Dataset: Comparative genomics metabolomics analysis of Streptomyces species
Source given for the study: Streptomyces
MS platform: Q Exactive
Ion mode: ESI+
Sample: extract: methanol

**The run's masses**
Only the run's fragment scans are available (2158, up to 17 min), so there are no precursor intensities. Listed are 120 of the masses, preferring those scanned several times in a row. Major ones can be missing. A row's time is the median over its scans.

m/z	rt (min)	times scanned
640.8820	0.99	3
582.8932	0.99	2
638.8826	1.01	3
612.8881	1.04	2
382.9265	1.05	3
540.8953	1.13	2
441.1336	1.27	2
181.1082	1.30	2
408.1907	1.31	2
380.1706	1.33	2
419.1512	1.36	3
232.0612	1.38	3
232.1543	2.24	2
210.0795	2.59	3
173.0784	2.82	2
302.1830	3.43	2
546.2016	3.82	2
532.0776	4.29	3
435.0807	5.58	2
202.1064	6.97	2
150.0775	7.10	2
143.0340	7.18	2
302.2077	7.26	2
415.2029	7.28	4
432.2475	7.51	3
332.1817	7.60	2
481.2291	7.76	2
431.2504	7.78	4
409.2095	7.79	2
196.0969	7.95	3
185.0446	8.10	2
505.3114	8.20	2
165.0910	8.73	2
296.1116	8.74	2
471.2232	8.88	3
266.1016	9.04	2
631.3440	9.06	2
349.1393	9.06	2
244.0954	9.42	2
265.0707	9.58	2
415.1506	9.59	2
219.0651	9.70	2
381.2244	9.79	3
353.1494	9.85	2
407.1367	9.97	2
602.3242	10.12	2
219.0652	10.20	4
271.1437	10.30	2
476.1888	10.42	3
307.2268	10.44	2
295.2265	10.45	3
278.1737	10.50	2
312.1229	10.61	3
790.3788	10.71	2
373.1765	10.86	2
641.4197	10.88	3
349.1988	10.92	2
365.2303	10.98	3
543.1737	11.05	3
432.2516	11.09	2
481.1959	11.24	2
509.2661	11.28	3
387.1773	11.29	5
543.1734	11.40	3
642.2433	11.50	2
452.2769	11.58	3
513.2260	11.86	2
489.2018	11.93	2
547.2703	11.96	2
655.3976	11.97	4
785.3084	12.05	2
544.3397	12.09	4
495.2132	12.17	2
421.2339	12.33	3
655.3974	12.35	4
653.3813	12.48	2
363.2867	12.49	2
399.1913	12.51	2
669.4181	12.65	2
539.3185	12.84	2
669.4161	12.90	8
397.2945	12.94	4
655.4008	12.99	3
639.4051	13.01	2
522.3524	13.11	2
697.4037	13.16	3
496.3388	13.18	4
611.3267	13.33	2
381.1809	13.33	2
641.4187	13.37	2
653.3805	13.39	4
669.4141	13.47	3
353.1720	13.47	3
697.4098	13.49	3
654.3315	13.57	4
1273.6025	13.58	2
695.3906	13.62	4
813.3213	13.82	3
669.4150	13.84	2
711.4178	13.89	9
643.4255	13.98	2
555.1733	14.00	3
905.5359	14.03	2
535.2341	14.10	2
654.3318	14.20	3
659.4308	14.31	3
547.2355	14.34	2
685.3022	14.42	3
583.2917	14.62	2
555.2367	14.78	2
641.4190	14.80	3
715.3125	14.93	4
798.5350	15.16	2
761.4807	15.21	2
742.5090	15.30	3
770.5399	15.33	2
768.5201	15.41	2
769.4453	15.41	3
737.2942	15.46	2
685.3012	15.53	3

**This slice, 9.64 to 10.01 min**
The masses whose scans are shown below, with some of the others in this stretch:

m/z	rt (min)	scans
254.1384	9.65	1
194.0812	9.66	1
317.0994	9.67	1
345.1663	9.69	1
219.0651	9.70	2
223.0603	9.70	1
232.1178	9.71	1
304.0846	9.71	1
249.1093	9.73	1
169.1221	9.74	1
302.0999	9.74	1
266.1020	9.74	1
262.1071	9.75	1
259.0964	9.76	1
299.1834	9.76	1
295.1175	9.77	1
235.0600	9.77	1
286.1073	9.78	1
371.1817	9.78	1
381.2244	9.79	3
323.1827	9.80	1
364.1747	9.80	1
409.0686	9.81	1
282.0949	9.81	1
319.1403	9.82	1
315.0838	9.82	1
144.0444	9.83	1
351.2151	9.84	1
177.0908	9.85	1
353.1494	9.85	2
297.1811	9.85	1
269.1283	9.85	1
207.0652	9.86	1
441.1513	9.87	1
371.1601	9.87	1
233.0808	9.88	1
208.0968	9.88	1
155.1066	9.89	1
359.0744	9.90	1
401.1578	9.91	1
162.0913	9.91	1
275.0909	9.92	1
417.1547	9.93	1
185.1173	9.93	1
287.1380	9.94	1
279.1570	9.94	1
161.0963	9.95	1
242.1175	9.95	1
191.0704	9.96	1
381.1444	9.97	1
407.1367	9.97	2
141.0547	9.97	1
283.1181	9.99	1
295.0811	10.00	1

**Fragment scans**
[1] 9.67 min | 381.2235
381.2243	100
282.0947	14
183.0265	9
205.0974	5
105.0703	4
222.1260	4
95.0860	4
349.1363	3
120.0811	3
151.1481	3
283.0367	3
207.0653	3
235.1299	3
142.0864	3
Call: Fragments with one fitting formula: 151.1481 C11H19+, 142.0864 C7H12NO2+, 120.0811 C8H10N+, 105.0703 C8H9+, 95.0860 C7H11+. Often a marker: 120.0811 (phenylalanine immonium); isomers are possible.

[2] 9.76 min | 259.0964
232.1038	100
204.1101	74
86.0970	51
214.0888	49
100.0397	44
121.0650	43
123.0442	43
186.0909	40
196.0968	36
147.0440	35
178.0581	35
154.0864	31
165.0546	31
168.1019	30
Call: Fragments with one fitting formula: 154.0864 C8H12NO2+, 123.0442 C7H7O2+, 121.0650 C8H9O+, 100.0397 C4H6NO2+, 86.0970 C5H12N+.

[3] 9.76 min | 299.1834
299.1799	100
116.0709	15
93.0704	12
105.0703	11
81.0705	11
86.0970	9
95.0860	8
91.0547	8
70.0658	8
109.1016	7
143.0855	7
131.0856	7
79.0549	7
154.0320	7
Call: Fragments with one fitting formula: 143.0855 C11H11+, 131.0856 C10H11+, 109.1016 C8H13+, 105.0703 C8H9+, 95.0860 C7H11+, 93.0704 C7H9+, 91.0547 C7H7+, 86.0970 C5H12N+, 81.0705 C6H9+, 79.0549 C6H7+. Often a marker: 91.0547 (benzyl or tropylium), 86.0970 (leucine or isoleucine immonium); isomers are possible.

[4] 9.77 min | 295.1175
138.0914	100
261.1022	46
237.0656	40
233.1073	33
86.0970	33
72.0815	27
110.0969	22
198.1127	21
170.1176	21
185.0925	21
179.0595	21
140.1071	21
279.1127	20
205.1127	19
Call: Probably not a sample metabolite as such: calcium adduct ion, CaC10H22N3O3Na+.

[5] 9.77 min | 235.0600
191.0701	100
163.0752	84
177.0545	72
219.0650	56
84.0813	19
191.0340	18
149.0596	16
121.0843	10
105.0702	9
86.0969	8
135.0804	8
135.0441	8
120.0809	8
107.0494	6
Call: Neutral losses: CO2 to 191.0701, C3H2O3 to 149.0596. Fragments with one fitting formula: 107.0494 C7H7O+, 105.0702 C8H9+, 86.0969 C5H12N+, 84.0813 C5H10N+. Often a marker: 84.0813 (lysine or pipecolate immonium); isomers are possible.

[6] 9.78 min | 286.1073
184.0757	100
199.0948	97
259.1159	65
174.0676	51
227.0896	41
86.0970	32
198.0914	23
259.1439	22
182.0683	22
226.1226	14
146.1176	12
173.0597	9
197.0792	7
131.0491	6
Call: Fragments with one fitting formula: 146.1176 C7H16NO2+, 131.0491 C9H7O+, 86.0970 C5H12N+.

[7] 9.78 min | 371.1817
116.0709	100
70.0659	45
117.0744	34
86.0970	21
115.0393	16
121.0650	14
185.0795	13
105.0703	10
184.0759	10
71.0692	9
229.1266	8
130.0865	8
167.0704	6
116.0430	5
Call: Ion C17H27N2O7+, likely [M+H]+ of C17H26N2O7; structure open. Likely class: Carboxylic acids and derivatives.
Ranked candidates for C17H26N2O7 [M+H]+: CCOC(=O)C1OC1C(=O)NC(C(=O)N1CCCC1C(=O)O)C(C)CC: 14% | none of these: 86%
Fragment ions: 70.0659 C4H8N+ | 86.0970 C5H12N+ | 105.0703 C8H9+ | 115.0393 C5H7O3+ | 116.0709 C5H10NO2+ | 121.0650 C8H9O+ | 130.0865 C6H12NO2+ | 167.0704 C9H11O3+ | 184.0759 C12H10NO+

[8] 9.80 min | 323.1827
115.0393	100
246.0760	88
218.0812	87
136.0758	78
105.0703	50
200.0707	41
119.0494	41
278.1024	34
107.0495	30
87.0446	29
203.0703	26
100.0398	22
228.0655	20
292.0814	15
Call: Fragments with one fitting formula: 136.0758 C8H10NO+, 115.0393 C5H7O3+, 107.0495 C7H7O+, 105.0703 C8H9+, 100.0398 C4H6NO2+, 87.0446 C4H7O2+. Often a marker: 136.0758 (tyrosine immonium); isomers are possible.

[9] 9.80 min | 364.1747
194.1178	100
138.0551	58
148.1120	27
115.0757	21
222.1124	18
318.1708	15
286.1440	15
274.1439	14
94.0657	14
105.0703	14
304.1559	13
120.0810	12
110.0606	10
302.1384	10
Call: Tentative composition C19H26NO6+. This scan alone may not settle the call.
Ranked candidates for C19H25NO6 [M+H]+: CC=CC=CC=CC(O)=C1C(=O)C(CC(O)(C(=O)O)C(C)C)N(C)C1=O (in silico): 17% | none of these: 83%
Fragment ions: 94.0657 C6H8N+ | 105.0703 C8H9+ | 110.0606 C6H8NO+ | 115.0757 C6H11O2+ | 120.0810 C8H10N+ | 138.0551 C7H8NO2+ | 148.1120 C10H14N+ | 194.1178 C11H16NO2+ | 222.1124 C12H16NO3+ | 274.1439 C16H20NO3+ (C3H6O3 lost) | 286.1440 C17H20NO3+ (C2H6O3 lost) | 304.1559 C17H22NO4+ (C2H4O2 lost) | 318.1708 C18H24NO4+ (CH2O2 lost)

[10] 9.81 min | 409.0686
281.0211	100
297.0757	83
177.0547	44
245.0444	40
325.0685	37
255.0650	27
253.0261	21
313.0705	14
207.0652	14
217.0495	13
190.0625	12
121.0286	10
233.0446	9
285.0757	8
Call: Reads as metal adduct ion.

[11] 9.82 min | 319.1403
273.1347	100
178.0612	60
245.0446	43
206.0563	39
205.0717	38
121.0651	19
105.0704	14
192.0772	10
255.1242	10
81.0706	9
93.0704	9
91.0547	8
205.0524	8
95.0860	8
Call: Ion C15H19N4O4+, likely [M+H]+ of C15H18N4O4; structure open. This scan alone may not settle the call.
Fragment ions: 81.0706 C6H9+ | 91.0547 C7H7+ | 93.0704 C7H9+ | 95.0860 C7H11+ | 105.0704 C8H9+ | 121.0651 C8H9O+ | 178.0612 C8H8N3O2+ | 192.0772 C9H10N3O2+ | 205.0717 C9H9N4O2+ | 206.0563 C9H8N3O3+ | 245.0446 C11H7N3O4+• | 255.1242 C14H15N4O+ (CH2O2 + H2O lost) | 273.1347 C14H17N4O2+ (CH2O2 lost)

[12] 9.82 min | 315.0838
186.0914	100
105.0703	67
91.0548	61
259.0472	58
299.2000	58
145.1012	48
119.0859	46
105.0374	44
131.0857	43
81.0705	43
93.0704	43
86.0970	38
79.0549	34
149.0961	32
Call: Fragments with one fitting formula: 149.0961 C10H13O+, 145.1012 C11H13+, 131.0857 C10H11+, 119.0859 C9H11+, 105.0703 C8H9+, 93.0704 C7H9+, 91.0548 C7H7+, 86.0970 C5H12N+, 81.0705 C6H9+, 79.0549 C6H7+. Often a marker: 91.0548 (benzyl or tropylium), 86.0970 (leucine or isoleucine immonium); isomers are possible.

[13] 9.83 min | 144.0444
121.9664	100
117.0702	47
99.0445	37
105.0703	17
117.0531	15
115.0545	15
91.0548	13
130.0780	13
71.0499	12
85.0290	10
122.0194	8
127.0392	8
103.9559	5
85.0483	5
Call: Tentative composition C9H6NO+. This spectrum alone may not be enough to confirm it. Much of the strong signal is not assigned to this ion.

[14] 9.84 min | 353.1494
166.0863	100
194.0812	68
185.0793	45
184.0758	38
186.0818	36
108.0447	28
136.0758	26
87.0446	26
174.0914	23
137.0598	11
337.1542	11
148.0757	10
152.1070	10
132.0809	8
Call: Fragments with one fitting formula: 174.0914 C11H12NO+, 152.1070 C9H14NO+, 148.0757 C9H10NO+, 136.0758 C8H10NO+, 132.0809 C9H10N+, 108.0447 C6H6NO+, 87.0446 C4H7O2+. Often a marker: 136.0758 (tyrosine immonium); isomers are possible.

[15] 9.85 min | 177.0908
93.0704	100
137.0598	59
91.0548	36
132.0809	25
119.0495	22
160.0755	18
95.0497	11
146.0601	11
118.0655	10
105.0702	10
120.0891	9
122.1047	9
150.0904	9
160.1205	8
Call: Ion C11H13O2+, likely [M+H]+ of C11H12O2; structure open.
Fragment ions: 91.0548 C7H7+ (C4H6O2 lost) | 93.0704 C7H9+ (C4H4O2 lost) | 95.0497 C6H7O+ (C5H6O lost) | 105.0702 C8H9+ (C3H4O2 lost) | 119.0495 C8H7O+ (C3H6O lost) | 137.0598 C8H9O2+ (C3H4 lost)

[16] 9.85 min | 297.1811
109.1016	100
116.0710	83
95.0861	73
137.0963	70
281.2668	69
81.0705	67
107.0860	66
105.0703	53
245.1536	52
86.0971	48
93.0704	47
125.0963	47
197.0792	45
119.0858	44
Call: Tentative composition C15H25N2O4+. This spectrum alone may not be enough to confirm it.
Fragment ions: 81.0705 C6H9+ | 86.0971 C5H12N+ | 93.0704 C7H9+ | 95.0861 C7H11+ | 105.0703 C8H9+ | 107.0860 C8H11+ | 109.1016 C8H13+ | 116.0710 C5H10NO2+ | 119.0858 C9H11+ | 125.0963 C8H13O+ | 137.0963 C9H13O+

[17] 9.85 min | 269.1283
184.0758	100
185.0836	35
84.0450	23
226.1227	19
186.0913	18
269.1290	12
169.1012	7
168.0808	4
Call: Probably not a sample metabolite as such: calcium adduct ion, CaC10H24NO3Na+.

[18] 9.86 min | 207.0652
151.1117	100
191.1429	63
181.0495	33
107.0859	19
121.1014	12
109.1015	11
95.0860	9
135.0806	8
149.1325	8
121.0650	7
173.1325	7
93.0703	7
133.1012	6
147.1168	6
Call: Composition C11H11O4+; not identified further. Much of the strong signal is not assigned to this ion.

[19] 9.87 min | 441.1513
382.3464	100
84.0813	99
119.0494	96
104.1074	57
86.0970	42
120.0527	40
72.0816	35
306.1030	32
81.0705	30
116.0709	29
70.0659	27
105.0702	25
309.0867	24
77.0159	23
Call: Fragments with one fitting formula: 116.0709 C5H10NO2+, 105.0702 C8H9+, 104.1074 C5H14NO+, 86.0970 C5H12N+, 84.0813 C5H10N+, 81.0705 C6H9+. Often a marker: 104.1074 (choline), 86.0970 (leucine or isoleucine immonium), 84.0813 (lysine or pipecolate immonium); isomers are possible.

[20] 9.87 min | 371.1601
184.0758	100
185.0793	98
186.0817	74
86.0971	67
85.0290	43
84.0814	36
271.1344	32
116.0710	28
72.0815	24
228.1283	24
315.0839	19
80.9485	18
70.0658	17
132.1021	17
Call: Possibly a dimer of the ion at 186.0817. Fragments with one fitting formula: 132.1021 C6H14NO2+, 116.0710 C5H10NO2+, 86.0971 C5H12N+, 85.0290 C4H5O2+, 84.0814 C5H10N+, 70.0658 C4H8N+. Often a marker: 84.0814 (lysine or pipecolate immonium), 70.0658 (proline immonium); isomers are possible.

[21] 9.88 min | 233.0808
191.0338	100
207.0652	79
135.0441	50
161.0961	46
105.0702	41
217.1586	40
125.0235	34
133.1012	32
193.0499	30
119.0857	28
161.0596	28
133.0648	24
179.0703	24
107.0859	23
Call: Composition C13H13O4+; not identified further.
Ranked candidates for C13H14O5 [M+H-H2O]+: Citrinin, CC1=C2C(=COC(C)C2C)C(=O)C(C(=O)O)=C1O: 17% | none of these: 83%
Fragment ions: 105.0702 C8H9+ | 119.0857 C9H11+ | 125.0235 C6H5O3+ | 133.0648 C9H9O+ | 133.1012 C10H13+ (C3O4 lost) | 135.0441 C8H7O2+ (C5H6O2 lost) | 161.0596 C10H9O2+ (C3H4O2 lost) | 161.0961 C11H13O+ (C2O3 lost) | 179.0703 C10H11O3+ (C3H2O lost) | 191.0338 C10H7O4+ (C3H6 lost) | 193.0499 C10H9O4+ (C3H4 lost) | 207.0652 C11H11O4+ (C2H2 lost)

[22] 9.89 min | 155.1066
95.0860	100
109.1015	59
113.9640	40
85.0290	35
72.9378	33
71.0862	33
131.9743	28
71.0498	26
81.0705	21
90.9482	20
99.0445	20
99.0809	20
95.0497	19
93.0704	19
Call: Ion C9H15O2+, likely [M+H]+ of C9H14O2; structure open.
Ranked candidates for C9H14O2 [M+H]+: 5-pent-1-enyloxolan-2-one, CCCC=CC1CCC(=O)O1: 7% | 5-(3-methylbut-1-enyl)oxolan-2-one, CC(C)C=CC1CCC(=O)O1: 4% | none of these: 89%
Fragment ions: 71.0498 C4H7O+ (C5H8O lost) | 71.0862 C5H11+ (C4H4O2 lost) | 81.0705 C6H9+ (C3H6O2 lost) | 85.0290 C4H5O2+ (C5H10 lost) | 93.0704 C7H9+ (C2H6O2 lost) | 95.0497 C6H7O+ (C3H8O lost) | 95.0860 C7H11+ (C2H4O2 lost) | 99.0445 C5H7O2+ (C4H8 lost) | 99.0809 C6H11O+ (C3H4O lost) | 109.1015 C8H13+ (CH2O2 lost)

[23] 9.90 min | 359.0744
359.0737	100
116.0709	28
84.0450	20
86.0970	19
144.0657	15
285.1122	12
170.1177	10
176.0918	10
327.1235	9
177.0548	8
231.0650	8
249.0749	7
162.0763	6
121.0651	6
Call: Fragments with one fitting formula: 162.0763 C6H12NO4+, 144.0657 C6H10NO3+, 121.0651 C8H9O+, 116.0709 C5H10NO2+, 86.0970 C5H12N+, 84.0450 C4H6NO+. Often a marker: 86.0970 (leucine or isoleucine immonium), 84.0450 (glutamate or glutamine fragment); isomers are possible.

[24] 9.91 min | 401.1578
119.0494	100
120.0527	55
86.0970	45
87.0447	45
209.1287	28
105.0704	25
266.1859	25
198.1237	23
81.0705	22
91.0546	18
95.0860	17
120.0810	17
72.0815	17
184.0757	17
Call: Fragments with one fitting formula: 120.0810 C8H10N+, 105.0704 C8H9+, 95.0860 C7H11+, 91.0546 C7H7+, 87.0447 C4H7O2+, 86.0970 C5H12N+, 81.0705 C6H9+. Often a marker: 120.0810 (phenylalanine immonium), 91.0546 (benzyl or tropylium); isomers are possible.

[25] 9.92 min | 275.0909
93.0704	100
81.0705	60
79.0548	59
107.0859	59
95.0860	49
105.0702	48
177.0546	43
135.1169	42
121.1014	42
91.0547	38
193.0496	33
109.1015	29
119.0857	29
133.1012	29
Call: Tentative composition C15H15O5+.
Fragment ions: 79.0548 C6H7+ | 81.0705 C6H9+ | 91.0547 C7H7+ | 93.0704 C7H9+ | 95.0860 C7H11+ | 105.0702 C8H9+ | 107.0859 C8H11+ | 119.0857 C9H11+ | 177.0546 C10H9O3+ (C5H6O2 lost) | 193.0496 C10H9O4+ (C5H6O lost)

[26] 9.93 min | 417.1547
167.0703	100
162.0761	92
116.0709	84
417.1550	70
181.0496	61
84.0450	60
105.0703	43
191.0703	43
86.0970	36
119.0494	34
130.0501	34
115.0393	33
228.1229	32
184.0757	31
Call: Fragments with one fitting formula: 130.0501 C5H8NO3+, 116.0709 C5H10NO2+, 115.0393 C5H7O3+, 105.0703 C8H9+, 86.0970 C5H12N+, 84.0450 C4H6NO+. Often a marker: 84.0450 (glutamate or glutamine fragment); isomers are possible.

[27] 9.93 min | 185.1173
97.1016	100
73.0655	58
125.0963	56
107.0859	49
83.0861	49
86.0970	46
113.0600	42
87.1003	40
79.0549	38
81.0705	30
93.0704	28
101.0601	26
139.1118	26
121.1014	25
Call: Neutral losses: CH2O2 to 139.1118, C2H4O2 to 125.0963, CH2O2 + H2O to 121.1014. Fragments with one fitting formula: 139.1118 C9H15O+, 125.0963 C8H13O+, 121.1014 C9H13+, 113.0600 C6H9O2+, 107.0859 C8H11+, 101.0601 C5H9O2+, 97.1016 C7H13+, 93.0704 C7H9+, 83.0861 C6H11+, 81.0705 C6H9+, 79.0549 C6H7+.

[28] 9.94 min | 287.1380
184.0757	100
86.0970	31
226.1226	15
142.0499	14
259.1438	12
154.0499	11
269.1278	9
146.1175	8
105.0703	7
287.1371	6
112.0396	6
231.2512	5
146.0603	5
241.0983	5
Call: Neutral losses: CO to 259.1438. Fragments with one fitting formula: 154.0499 C7H8NO3+, 146.1175 C7H16NO2+, 142.0499 C6H8NO3+, 112.0396 C5H6NO2+, 105.0703 C8H9+, 86.0970 C5H12N+.

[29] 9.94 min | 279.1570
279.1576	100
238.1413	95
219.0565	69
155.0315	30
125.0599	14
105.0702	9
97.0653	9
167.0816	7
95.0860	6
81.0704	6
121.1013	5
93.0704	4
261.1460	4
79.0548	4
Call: Tentative composition C14H24NaO4+. This scan alone may not settle the call.

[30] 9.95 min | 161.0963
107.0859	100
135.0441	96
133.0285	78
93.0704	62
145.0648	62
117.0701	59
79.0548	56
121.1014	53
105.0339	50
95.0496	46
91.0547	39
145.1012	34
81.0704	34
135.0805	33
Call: Composition C11H13O+; not identified further.
Fragment ions: 79.0548 C6H7+ (C5H6O lost) | 81.0704 C6H9+ (C5H4O lost) | 91.0547 C7H7+ (C4H6O lost) | 93.0704 C7H9+ (C4H4O lost) | 95.0496 C6H7O+ (C5H6 lost) | 105.0339 C7H5O+ (C4H8 lost) | 107.0859 C8H11+ (C3H2O lost) | 117.0701 C9H9+ (C2H4O lost) | 135.0805 C9H11O+ (C2H2 lost) | 145.0648 C10H9O+ (CH4 lost)

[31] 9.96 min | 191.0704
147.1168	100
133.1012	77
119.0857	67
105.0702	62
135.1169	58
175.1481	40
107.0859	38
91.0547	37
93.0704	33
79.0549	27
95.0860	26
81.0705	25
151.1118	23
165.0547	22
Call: Composition C11H11O3+; not identified further.

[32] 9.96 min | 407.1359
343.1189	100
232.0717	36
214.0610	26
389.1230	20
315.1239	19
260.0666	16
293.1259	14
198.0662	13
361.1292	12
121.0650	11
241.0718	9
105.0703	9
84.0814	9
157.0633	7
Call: Ion C21H19N4O5+, likely [M+H]+ of C21H18N4O5; structure open. Likely class: Carboxylic acids and derivatives.
Fragment ions: 84.0814 C5H10N+ | 105.0703 C8H9+ | 121.0650 C8H9O+ | 198.0662 C11H8N3O+ | 214.0610 C11H8N3O2+ | 232.0717 C11H10N3O3+ | 241.0718 C12H9N4O2+ | 260.0666 C12H10N3O4+ | 343.1189 C20H15N4O2+ (CH2O2 + H2O lost)

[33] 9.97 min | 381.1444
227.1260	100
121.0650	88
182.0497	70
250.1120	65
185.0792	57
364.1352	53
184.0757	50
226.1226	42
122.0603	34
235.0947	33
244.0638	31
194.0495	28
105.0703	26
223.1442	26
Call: Fragments with one fitting formula: 122.0603 C7H8NO+, 121.0650 C8H9O+, 105.0703 C8H9+.

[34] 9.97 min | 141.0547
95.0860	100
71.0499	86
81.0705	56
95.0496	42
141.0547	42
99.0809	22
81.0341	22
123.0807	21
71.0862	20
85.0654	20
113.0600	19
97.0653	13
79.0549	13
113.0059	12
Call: Ion C7H9O3+, likely [M+H]+ of C7H8O3; structure open.
Fragment ions: 71.0499 C4H7O+ (C3H2O2 lost) | 79.0549 C6H7+ (CH2O3 lost) | 81.0341 C5H5O+ (C2H4O2 lost) | 85.0654 C5H9O+ (C2O2 lost) | 95.0496 C6H7O+ (CH2O2 lost) | 97.0653 C6H9O+ (CO2 lost) | 113.0600 C6H9O2+ (CO lost) | 141.0547 precursor

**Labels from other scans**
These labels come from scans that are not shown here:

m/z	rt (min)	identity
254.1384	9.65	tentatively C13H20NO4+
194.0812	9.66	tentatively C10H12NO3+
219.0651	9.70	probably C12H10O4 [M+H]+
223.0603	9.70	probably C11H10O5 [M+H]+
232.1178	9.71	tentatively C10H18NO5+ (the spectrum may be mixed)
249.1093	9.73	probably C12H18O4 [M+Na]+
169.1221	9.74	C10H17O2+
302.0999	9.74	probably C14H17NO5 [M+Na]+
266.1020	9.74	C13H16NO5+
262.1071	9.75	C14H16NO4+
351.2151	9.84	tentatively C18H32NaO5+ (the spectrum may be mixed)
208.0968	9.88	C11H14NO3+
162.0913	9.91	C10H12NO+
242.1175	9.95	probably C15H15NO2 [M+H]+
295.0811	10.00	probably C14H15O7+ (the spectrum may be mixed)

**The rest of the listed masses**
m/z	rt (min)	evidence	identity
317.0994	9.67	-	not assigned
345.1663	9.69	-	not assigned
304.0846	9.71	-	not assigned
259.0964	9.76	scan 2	not assigned
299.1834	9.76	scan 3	not assigned
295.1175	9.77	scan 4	probably a calcium adduct ion
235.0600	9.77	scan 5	not assigned
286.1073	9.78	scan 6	not assigned
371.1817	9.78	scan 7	probably C17H26N2O7 [M+H]+
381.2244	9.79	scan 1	not assigned
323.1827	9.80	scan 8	not assigned
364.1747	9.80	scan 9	tentatively C19H26NO6+
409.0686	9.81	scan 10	probably a metal adduct ion
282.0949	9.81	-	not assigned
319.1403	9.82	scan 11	probably C15H18N4O4 [M+H]+
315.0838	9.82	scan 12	not assigned
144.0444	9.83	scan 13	tentatively C9H6NO+ (the spectrum may be mixed)
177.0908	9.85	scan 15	probably C11H12O2 [M+H]+
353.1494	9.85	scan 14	not assigned
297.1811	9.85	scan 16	tentatively C15H25N2O4+
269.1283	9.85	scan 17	probably a calcium adduct ion
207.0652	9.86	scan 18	probably C11H11O4+ (the spectrum may be mixed)
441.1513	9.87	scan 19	not assigned
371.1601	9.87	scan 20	not assigned
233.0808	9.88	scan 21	C13H13O4+
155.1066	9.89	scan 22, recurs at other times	probably C9H14O2 [M+H]+ (perhaps background, or a peak's tail)
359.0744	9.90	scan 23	not assigned
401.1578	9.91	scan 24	not assigned
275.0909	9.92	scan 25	tentatively C15H15O5+
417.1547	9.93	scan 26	not assigned
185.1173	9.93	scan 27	not assigned
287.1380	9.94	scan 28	not assigned
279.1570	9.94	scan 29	tentatively C14H24NaO4+
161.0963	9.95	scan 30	C11H13O+
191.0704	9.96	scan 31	probably C11H11O3+
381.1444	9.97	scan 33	not assigned
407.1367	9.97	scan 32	probably C21H18N4O5 [M+H]+
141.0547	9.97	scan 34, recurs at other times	probably C7H8O3 [M+H]+ (perhaps background, or a peak's tail)
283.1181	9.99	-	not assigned